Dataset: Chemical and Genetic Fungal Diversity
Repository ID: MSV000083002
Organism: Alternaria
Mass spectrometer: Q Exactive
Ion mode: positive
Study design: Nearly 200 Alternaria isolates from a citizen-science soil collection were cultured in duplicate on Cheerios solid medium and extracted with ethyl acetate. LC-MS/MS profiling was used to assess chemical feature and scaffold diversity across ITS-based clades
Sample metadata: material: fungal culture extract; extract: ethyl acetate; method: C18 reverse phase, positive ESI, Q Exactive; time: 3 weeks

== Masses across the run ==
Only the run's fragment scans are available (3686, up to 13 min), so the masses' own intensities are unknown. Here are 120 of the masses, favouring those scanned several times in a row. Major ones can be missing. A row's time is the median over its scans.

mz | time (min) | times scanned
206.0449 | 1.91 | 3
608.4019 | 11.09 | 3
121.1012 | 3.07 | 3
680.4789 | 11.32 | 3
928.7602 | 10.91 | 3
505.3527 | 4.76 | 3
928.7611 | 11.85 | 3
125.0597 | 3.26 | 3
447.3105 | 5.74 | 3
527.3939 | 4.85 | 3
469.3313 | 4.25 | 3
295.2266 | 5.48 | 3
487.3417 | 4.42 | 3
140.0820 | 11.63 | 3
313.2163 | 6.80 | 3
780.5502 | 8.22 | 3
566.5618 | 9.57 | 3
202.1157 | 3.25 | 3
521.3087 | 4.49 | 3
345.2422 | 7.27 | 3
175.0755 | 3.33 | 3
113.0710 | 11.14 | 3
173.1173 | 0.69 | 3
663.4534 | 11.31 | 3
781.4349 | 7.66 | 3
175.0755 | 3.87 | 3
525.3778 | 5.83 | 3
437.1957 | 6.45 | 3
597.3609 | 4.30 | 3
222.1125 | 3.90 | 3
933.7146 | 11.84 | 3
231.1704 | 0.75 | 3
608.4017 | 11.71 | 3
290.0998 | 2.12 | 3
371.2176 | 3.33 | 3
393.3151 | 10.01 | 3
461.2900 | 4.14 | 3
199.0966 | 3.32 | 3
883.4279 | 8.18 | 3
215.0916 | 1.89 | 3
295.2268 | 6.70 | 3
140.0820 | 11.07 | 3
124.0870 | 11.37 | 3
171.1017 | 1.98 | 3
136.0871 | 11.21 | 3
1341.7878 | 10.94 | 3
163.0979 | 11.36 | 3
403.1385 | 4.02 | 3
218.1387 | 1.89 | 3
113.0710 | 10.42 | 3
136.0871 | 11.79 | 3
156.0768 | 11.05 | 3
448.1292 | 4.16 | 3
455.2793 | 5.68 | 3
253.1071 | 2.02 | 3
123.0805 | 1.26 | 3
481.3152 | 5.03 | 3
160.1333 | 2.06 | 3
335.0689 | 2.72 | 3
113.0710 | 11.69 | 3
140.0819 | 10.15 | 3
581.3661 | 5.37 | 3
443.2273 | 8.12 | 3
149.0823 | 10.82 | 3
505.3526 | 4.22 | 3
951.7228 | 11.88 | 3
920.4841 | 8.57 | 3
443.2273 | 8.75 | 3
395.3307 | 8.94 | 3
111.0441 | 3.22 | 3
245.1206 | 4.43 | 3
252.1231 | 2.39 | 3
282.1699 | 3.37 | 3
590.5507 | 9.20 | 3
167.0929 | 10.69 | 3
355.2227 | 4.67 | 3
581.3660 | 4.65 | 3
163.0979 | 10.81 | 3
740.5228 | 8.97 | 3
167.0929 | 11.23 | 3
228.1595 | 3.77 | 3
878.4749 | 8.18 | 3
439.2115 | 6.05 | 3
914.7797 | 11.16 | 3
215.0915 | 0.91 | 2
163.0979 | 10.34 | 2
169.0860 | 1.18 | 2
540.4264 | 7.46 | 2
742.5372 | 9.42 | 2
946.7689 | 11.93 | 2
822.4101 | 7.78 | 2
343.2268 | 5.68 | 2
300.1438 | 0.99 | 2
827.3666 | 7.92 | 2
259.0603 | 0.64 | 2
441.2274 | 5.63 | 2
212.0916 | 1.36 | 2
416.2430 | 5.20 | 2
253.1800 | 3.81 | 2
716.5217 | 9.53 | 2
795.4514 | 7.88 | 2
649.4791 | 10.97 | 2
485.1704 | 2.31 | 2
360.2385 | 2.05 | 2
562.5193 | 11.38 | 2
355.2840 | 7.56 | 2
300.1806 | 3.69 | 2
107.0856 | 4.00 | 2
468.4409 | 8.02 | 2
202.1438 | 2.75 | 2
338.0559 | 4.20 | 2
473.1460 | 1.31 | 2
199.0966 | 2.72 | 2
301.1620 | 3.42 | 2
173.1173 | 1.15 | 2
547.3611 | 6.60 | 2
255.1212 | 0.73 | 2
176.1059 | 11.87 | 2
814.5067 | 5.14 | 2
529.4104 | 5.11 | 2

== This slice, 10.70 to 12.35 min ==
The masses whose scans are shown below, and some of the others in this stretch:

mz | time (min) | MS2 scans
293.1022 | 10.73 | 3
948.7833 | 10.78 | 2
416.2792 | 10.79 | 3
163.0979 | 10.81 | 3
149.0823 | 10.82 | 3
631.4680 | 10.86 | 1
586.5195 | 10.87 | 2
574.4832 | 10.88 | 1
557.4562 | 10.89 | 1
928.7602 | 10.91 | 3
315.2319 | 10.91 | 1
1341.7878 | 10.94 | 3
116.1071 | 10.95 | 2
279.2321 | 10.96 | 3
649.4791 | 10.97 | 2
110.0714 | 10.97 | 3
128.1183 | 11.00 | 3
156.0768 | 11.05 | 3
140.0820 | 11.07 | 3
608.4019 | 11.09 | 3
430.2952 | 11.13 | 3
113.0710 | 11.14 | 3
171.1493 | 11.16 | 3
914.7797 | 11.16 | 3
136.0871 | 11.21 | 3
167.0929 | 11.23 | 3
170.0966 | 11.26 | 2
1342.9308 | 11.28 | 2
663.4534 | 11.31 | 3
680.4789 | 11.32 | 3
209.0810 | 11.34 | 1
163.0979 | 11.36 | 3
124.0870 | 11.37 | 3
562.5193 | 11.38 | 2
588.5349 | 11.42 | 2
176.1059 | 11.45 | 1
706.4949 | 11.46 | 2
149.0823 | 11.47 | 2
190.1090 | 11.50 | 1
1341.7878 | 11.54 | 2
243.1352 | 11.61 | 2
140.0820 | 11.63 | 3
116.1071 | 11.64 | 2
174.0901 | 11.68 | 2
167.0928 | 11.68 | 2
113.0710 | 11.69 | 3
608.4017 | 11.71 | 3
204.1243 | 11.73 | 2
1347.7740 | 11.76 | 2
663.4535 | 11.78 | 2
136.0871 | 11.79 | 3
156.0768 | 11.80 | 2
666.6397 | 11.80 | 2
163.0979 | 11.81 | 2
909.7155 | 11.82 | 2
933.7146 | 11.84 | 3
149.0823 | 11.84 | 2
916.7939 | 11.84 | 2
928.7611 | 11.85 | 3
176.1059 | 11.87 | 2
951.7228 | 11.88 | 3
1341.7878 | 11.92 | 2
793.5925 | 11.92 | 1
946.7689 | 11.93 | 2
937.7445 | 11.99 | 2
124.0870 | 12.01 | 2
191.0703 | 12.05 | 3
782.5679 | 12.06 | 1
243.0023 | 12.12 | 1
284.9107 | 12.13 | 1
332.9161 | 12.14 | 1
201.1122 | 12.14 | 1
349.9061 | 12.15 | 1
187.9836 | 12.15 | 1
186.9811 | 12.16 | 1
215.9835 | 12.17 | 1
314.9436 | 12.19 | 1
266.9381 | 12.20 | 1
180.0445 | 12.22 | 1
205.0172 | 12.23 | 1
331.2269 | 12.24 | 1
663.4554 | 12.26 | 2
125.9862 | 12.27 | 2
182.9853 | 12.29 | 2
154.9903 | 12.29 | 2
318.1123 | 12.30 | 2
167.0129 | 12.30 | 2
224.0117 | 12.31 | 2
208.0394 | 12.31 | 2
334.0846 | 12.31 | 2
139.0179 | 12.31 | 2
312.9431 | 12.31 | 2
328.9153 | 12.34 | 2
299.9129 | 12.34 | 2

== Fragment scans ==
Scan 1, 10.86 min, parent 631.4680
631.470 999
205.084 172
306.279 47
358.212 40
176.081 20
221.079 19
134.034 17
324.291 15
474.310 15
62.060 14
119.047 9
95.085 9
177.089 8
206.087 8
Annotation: Small ions: 95.085 C7H11+, 62.060 C2H8NO+.

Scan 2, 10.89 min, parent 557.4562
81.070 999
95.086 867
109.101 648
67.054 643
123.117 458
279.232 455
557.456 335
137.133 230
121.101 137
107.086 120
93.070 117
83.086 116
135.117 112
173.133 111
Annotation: Composition C36H61O4+; not identified further. Likely class: Fatty Acyls.
Peak assignments:
- 67.054: C5H7+
- 81.070: C6H9+
- 83.086: C6H11+
- 93.070: C7H9+
- 95.086: C7H11+
- 107.086: C8H11+
- 109.101: C8H13+
- 123.117: C9H15+
- 135.117: C10H15+
- 137.133: C10H17+
- 173.133: C13H17+
- 279.232: C18H31O2+
- 557.456: precursor

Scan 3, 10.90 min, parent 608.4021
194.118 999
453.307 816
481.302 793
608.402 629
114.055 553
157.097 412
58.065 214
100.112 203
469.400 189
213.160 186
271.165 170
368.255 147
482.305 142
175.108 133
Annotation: Ion C31H54N5O7+, likely [M+H]+ of C31H53N5O7; structure open. Likely class: Peptidomimetics.
Peak assignments:
- 58.065: C3H8N+
- 100.112: C6H14N+
- 114.055: C5H8NO2+
- 157.097: C7H13N2O2+
- 175.108: C7H15N2O3+
- 194.118: C11H16NO2+
- 213.160: C11H21N2O2+
- 271.165: C13H23N2O4+
- 368.255: C19H34N3O4+
- 453.307: C23H41N4O5+
- 481.302: C24H41N4O6+
- 608.402: precursor
Chance of each structure for C31H53N5O7 [M+H]+:
- CCC(C)C1NC(=O)C2CCCN2C(=O)C(C(C)CC)OC(=O)CCNC(=O)C(C)N(C)C(=O)C(C(C)CC)N(C)C1=O, p=7%
- CCC(C)C1N=C(O)C2CCCN2C(=O)C(CC(C)C)OC(=O)CCN=C(O)C(C)N(C)C(=O)C(C(C)CC)N(C)C1=O, p=6%
- other, p=87%

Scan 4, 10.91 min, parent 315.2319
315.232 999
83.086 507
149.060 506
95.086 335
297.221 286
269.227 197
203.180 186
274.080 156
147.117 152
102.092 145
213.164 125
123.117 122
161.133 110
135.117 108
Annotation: Composition C21H31O2+; not identified further.
Peak assignments:
- 83.086: C6H11+
- 95.086: C7H11+
- 123.117: C9H15+
- 135.117: C10H15+
- 147.117: C11H15+
- 149.060: C9H9O2+
- 161.133: C12H17+
- 203.180: C15H23+
- 213.164: C16H21+
- 269.227: C20H29+ (CH2O2 lost)
- 297.221: C21H29O+ (H2O lost)
- 315.232: precursor

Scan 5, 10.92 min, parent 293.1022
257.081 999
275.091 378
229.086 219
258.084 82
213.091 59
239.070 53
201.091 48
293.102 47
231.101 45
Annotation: C15H16O6, seen as [M+H]+. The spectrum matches Altenuene, COc1cc(O)c2c(c1)C1=CC(O)C(O)CC1(C)OC2=O (MSI level 2).
Peak assignments:
- 213.091: C14H13O2+ (CH4O4 lost)
- 229.086: C14H13O3+ (CH2O2 + H2O lost)
- 231.101: C14H15O3+ (CH2O3 lost)
- 239.070: C15H11O3+ (3 H2O lost)
- 257.081: C15H13O4+ (2 H2O lost)
- 275.091: C15H15O5+ (H2O lost)
- 293.102: precursor

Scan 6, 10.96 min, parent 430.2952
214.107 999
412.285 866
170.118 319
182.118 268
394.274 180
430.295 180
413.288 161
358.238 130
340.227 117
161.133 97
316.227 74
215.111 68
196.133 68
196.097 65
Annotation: [M+H]+ of C26H39NO4; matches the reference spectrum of CCC(C)c1c(O)c(C(=O)C2C3C(C)CC(C)CC3C=CC2C2(C)OC2C)c(O)n1C.
Peak assignments:
- 161.133: C12H17+
- 170.118: C9H16NO2+
- 182.118: C10H16NO2+
- 196.097: C10H14NO3+
- 196.133: C11H18NO2+
- 214.107: C10H16NO4+
- 316.227: C20H30NO2+
- 340.227: C22H30NO2+ (C4H10O2 lost)
- 358.238: C22H32NO3+ (C4H8O lost)
- 394.274: C26H36NO2+ (2 H2O lost)
- 412.285: C26H38NO3+ (H2O lost)
- 430.295: precursor

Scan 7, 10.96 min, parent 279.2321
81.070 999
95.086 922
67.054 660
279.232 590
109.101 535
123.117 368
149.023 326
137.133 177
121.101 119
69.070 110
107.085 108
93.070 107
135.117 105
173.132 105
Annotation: Composition C18H31O2+; not identified further. Likely class: Fatty Acyls.
Peak assignments:
- 67.054: C5H7+
- 69.070: C5H9+
- 81.070: C6H9+
- 93.070: C7H9+
- 95.086: C7H11+
- 107.085: C8H11+
- 109.101: C8H13+
- 123.117: C9H15+
- 135.117: C10H15+
- 137.133: C10H17+
- 279.232: precursor

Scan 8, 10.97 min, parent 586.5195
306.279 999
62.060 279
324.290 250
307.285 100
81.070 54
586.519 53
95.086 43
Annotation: Ion C38H68NO3+, likely [M+H]+ of C38H67NO3; structure open. Likely class: Fatty Acyls.
Peak assignments:
- 62.060: C2H8NO+
- 81.070: C6H9+
- 95.086: C7H11+
- 306.279: C20H36NO+
- 324.290: C20H38NO2+
- 586.519: precursor
Chance of each structure for C38H67NO3 [M+H]+:
- CCCCCC=CCC=CCCCCCCCC(=O)NCCOC(=O)CCCCCCCC=CCC=CCCCCC (in silico), p=17%
- CCCCCC=CCC=CCCCCCCCC(=O)N(CCO)C(=O)CCCCCCCC=CCC=CCCCCC, p=14%
- other, p=69%

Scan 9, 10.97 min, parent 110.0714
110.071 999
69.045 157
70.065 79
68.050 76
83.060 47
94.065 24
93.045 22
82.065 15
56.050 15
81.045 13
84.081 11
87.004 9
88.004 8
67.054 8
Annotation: Composition C5H8N3+; not identified further.
Peak assignments:
- 56.050: C3H6N+ (C2H2N2 lost)
- 68.050: C4H6N+ (CH2N2 lost)
- 69.045: C3H5N2+ (C2H3N lost)
- 70.065: C4H8N+ (CN2 lost)
- 81.045: C4H5N2+ (CH3N lost)
- 83.060: C4H7N2+ (HCN lost)
- 93.045: C5H5N2+ (NH3 lost)
- 110.071: precursor

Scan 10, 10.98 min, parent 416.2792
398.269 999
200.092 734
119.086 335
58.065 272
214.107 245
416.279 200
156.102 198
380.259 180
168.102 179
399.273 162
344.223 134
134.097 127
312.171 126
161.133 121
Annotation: Ion C25H38NO4+, likely [M+H]+ of C25H37NO4; structure open.
Peak assignments:
- 58.065: C3H8N+
- 119.086: C9H11+
- 134.097: C9H12N+
- 156.102: C8H14NO2+
- 161.133: C12H17+
- 168.102: C9H14NO2+
- 200.092: C9H14NO4+
- 214.107: C10H16NO4+
- 344.223: C21H30NO3+ (C4H8O lost)
- 380.259: C25H34NO2+ (2 H2O lost)
- 398.269: C25H36NO3+ (H2O lost)
- 416.279: precursor
Chance of each structure for C25H37NO4 [M+H]+:
- CC1CC(C)C2C(C=CC(C3(C)OC3C)C2C(=O)C2=C(O)C(C(C)C)N(C)C2=O)C1, p=30%
- other, p=70%

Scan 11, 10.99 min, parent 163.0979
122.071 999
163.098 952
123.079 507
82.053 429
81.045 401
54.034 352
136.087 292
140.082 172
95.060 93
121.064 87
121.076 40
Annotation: Composition C8H11N4+; not identified further.
Peak assignments:
- 54.034: C3H4N+
- 81.045: C4H5N2+ (C4H6N2 lost)
- 95.060: C5H7N2+ (C3H4N2 lost)
- 121.076: C7H9N2+ (CH2N2 lost)
- 122.071: C6H8N3+ (C2H3N lost)
- 123.079: C6H9N3+•
- 136.087: C7H10N3+ (HCN lost)
- 163.098: precursor

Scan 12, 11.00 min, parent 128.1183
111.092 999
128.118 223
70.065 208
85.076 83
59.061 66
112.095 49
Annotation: Composition C6H14N3+; not identified further.
Peak assignments:
- 59.061: C2H7N2+ (C4H7N lost)
- 70.065: C4H8N+ (C2H6N2 lost)
- 85.076: C4H9N2+ (C2H5N lost)
- 111.092: C6H11N2+ (NH3 lost)
- 128.118: precursor
Chance of each structure for C6H13N3 [M+H]+:
- 2-(2-methyl-4,5-dihydroimidazol-1-yl)ethanamine, CC1=NCCN1CCN, p=10%
- other, p=90%

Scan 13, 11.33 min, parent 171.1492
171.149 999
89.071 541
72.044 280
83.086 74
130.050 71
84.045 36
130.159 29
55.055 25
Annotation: Ion C9H19N2O+, likely [M+H]+ of C9H18N2O; structure open.
Peak assignments:
- 55.055: C4H7+
- 72.044: C3H6NO+ (C6H13N lost)
- 83.086: C6H11+ (C3H8N2O lost)
- 84.045: C4H6NO+ (C5H13N lost)
- 89.071: C3H9N2O+ (C6H10 lost)
- 171.149: precursor
Chance of each structure for C9H18N2O [M+H]+:
- 3-Cyclohexyl-1,1-dimethylurea, CN(C)C(=O)NC1CCCCC1, p=24%
- other, p=76%

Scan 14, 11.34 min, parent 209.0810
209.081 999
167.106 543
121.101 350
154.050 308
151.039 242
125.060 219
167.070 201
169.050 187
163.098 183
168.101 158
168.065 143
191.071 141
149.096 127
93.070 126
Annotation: Neutral losses: H2O to 191.071, C2H2O to 167.070. Small ions: 169.050 C8H9O4+, 168.065 C8H10NO3+, 167.070 C9H11O3+, 154.050 C7H8NO3+, 149.096 C10H13O+, 125.060 C7H9O2+, 93.070 C7H9+.

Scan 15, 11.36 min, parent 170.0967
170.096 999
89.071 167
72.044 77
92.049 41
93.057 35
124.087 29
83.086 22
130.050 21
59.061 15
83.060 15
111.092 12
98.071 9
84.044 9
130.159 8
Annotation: Best ion formula, uncertain: C12H12N+.

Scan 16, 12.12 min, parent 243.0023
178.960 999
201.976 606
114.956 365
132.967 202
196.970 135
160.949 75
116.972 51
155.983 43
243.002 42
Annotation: Reads as inorganic or metal-containing ion.

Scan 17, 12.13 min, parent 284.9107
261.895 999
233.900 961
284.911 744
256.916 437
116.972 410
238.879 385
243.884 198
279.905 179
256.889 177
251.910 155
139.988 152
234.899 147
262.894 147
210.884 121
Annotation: Reads as inorganic or metal-containing ion.

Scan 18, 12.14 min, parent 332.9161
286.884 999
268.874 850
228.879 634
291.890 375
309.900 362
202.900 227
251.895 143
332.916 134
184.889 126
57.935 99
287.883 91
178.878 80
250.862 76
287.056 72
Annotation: Reads as inorganic or metal-containing ion.

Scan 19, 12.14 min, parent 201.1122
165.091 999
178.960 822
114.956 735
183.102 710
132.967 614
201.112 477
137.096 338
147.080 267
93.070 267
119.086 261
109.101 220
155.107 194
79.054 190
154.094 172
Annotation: Ion C10H17O4+, likely [M+H]+ of C10H16O4; structure open.
Peak assignments:
- 79.054: C6H7+
- 93.070: C7H9+
- 109.101: C8H13+ (C2H4O4 lost)
- 119.086: C9H11+
- 137.096: C9H13O+ (CH2O2 + H2O lost)
- 147.080: C10H11O+ (3 H2O lost)
- 155.107: C9H15O2+ (CH2O2 lost)
- 165.091: C10H13O2+ (2 H2O lost)
- 183.102: C10H15O3+ (H2O lost)
- 201.112: precursor

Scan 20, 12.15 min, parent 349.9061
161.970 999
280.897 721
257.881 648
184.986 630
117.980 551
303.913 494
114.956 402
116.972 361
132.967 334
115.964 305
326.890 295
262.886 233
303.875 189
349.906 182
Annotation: Reads as inorganic or metal-containing ion.

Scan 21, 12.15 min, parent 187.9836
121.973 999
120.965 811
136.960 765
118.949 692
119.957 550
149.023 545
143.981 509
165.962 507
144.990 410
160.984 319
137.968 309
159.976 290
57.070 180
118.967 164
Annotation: Reads as inorganic or metal-containing ion.

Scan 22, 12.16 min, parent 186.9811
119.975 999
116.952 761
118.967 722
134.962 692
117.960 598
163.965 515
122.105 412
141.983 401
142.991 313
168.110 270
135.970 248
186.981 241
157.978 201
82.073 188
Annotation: Reads as inorganic or metal-containing ion.

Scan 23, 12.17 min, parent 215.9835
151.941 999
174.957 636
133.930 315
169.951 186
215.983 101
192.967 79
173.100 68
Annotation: Reads as inorganic or metal-containing ion.

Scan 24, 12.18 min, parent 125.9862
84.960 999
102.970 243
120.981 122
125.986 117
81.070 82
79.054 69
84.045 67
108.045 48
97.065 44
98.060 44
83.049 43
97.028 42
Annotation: Probably not a sample metabolite as such: calcium adduct ion, CaC3H4NO2+.

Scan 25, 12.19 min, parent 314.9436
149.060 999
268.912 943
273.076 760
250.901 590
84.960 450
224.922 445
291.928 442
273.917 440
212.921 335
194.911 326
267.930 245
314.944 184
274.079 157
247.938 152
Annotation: Reads as inorganic or metal-containing ion.

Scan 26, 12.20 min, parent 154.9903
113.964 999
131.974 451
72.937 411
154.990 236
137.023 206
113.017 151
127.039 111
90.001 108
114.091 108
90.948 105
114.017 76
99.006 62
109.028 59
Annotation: Probably not a sample metabolite as such: iron adduct ion, FeC4H7N2O+.

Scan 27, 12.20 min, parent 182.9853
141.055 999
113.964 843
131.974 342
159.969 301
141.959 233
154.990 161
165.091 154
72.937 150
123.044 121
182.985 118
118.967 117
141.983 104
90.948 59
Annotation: Probably not a sample metabolite as such: iron adduct ion, FeC5H7N2O2+.

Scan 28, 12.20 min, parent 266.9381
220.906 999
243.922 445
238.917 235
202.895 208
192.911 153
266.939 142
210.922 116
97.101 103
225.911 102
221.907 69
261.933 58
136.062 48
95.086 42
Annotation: Reads as inorganic or metal-containing ion.

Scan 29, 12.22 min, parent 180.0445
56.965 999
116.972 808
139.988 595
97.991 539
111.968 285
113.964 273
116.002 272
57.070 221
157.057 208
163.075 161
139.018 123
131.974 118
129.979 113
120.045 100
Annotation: Unknown.

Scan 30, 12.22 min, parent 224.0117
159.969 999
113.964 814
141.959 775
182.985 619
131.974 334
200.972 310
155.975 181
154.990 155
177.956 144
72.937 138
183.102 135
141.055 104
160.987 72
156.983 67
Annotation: Reads as inorganic or metal-containing ion.

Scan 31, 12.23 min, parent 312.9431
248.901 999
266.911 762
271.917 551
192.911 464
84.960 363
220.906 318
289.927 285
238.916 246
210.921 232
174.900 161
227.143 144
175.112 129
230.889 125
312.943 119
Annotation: Reads as inorganic or metal-containing ion.

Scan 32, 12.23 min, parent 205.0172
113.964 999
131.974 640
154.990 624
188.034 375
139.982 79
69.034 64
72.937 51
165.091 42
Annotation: Probably not a sample metabolite as such: iron adduct ion, FeC7H9N4+.

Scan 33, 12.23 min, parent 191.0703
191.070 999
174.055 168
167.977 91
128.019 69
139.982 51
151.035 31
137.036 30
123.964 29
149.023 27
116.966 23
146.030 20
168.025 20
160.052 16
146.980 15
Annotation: Composition C11H11O3+; not identified further. Another ion of the same compound would help confirm this.

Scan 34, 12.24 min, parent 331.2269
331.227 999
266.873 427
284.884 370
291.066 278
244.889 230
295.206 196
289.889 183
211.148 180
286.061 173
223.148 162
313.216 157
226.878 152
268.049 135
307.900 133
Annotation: Composition C21H31O3+; not identified further. A better scan would help confirm this. Much of the strong signal is not assigned to this ion.

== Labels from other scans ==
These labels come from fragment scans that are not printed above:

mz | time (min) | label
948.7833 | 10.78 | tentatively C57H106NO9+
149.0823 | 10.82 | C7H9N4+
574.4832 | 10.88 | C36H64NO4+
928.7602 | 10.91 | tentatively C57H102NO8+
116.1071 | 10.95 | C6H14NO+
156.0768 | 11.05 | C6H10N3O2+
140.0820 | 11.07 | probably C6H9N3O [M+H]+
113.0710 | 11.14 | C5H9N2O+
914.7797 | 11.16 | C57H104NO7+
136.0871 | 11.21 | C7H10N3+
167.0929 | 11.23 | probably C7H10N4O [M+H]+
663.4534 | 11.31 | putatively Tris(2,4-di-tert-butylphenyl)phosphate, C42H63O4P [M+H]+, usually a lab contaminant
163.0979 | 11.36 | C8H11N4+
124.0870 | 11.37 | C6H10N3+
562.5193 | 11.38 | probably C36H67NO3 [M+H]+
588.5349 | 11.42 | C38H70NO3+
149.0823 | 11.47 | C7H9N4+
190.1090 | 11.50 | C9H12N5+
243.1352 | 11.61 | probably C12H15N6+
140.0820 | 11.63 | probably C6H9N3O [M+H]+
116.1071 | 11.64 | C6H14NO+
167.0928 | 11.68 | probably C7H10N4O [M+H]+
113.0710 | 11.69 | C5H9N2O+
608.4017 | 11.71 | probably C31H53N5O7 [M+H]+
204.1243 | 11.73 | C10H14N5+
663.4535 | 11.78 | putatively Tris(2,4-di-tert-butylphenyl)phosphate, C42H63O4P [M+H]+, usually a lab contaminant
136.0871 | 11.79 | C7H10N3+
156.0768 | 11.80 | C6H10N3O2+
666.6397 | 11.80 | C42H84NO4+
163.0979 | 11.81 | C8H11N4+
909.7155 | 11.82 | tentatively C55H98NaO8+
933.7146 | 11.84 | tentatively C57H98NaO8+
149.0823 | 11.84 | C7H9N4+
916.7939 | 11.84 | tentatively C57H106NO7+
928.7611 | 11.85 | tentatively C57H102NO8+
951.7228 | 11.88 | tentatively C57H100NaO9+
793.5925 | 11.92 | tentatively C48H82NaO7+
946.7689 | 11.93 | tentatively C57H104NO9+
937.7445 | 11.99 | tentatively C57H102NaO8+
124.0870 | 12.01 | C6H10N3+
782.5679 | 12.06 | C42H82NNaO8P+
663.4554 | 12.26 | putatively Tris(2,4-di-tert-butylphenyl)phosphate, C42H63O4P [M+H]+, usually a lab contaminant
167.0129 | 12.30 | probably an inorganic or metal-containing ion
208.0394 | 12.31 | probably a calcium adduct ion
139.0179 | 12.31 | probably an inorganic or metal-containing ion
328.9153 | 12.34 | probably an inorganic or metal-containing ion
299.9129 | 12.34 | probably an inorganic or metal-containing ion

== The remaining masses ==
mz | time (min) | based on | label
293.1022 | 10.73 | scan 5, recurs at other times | putatively Altenuene, C15H16O6 [M+H]+ (perhaps background, or a peak's tail)
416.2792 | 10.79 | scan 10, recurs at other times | probably C25H37NO4 [M+H]+ (perhaps background, or a peak's tail)
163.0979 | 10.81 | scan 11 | C8H11N4+
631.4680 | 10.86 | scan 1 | unknown
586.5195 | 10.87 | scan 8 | probably C38H67NO3 [M+H]+
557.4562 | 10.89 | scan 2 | C36H61O4+
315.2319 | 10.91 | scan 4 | C21H31O2+
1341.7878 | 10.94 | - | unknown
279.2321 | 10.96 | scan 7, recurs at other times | C18H31O2+ (perhaps background, or a peak's tail)
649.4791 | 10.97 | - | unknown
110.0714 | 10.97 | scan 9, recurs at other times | C5H8N3+ (perhaps background, or a peak's tail)
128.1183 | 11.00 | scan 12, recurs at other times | C6H14N3+ (perhaps background, or a peak's tail)
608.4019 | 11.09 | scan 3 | probably C31H53N5O7 [M+H]+
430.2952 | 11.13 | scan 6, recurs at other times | putatively CCC(C)c1c(O)c(C(=O)C2C3C(C)CC(C)CC3C=CC2C2(C)OC2C)c(O)n1C, C26H39NO4 [M+H]+ (perhaps background, or a peak's tail)
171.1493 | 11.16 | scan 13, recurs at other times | probably C9H18N2O [M+H]+ (perhaps background, or a peak's tail)
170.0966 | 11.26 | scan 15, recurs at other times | tentatively C12H12N+ (perhaps background, or a peak's tail)
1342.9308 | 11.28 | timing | probably [2M+NH4]+ of the molecule that gives 663.4534 (putatively Tris(2,4-di-tert-butylphenyl)phosphate), usually a lab contaminant
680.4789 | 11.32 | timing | probably [M+NH4]+ of the molecule that gives 663.4534 (putatively Tris(2,4-di-tert-butylphenyl)phosphate), usually a lab contaminant
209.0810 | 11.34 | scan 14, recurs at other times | unknown (perhaps background, or a peak's tail)
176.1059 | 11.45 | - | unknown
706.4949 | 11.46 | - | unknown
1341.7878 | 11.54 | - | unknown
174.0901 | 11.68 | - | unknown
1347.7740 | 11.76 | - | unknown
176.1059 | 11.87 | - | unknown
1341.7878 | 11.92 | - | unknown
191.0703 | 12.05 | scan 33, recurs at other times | probably C11H11O3+ (perhaps background, or a peak's tail)
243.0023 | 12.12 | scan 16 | probably an inorganic or metal-containing ion
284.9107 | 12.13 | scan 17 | probably an inorganic or metal-containing ion
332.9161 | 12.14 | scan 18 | probably an inorganic or metal-containing ion
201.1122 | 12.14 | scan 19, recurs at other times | probably C10H16O4 [M+H]+ (perhaps background, or a peak's tail)
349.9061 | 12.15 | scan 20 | probably an inorganic or metal-containing ion
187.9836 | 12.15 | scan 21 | probably an inorganic or metal-containing ion
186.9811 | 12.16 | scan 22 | probably an inorganic or metal-containing ion
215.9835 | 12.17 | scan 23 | probably an inorganic or metal-containing ion
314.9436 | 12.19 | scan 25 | probably an inorganic or metal-containing ion
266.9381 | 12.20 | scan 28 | probably an inorganic or metal-containing ion
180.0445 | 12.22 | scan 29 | unknown
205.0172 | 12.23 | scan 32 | probably an iron adduct ion
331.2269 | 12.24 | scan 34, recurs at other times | probably C21H31O3+ (the spectrum may be mixed) (perhaps background, or a peak's tail)
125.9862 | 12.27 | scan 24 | probably a calcium adduct ion
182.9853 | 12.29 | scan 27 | probably an iron adduct ion
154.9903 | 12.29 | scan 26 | probably an iron adduct ion
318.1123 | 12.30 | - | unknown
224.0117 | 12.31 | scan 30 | probably an inorganic or metal-containing ion
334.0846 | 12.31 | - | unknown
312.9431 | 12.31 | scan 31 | probably an inorganic or metal-containing ion

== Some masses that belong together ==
- At 11.31 min, 3 masses probably come from one molecule, putatively Tris(2,4-di-tert-butylphenyl)phosphate (C42H63O4P), usually a lab contaminant: 663.4534 [M+H]+, 680.4789 [M+NH4]+ and 1342.9308 [2M+NH4]+.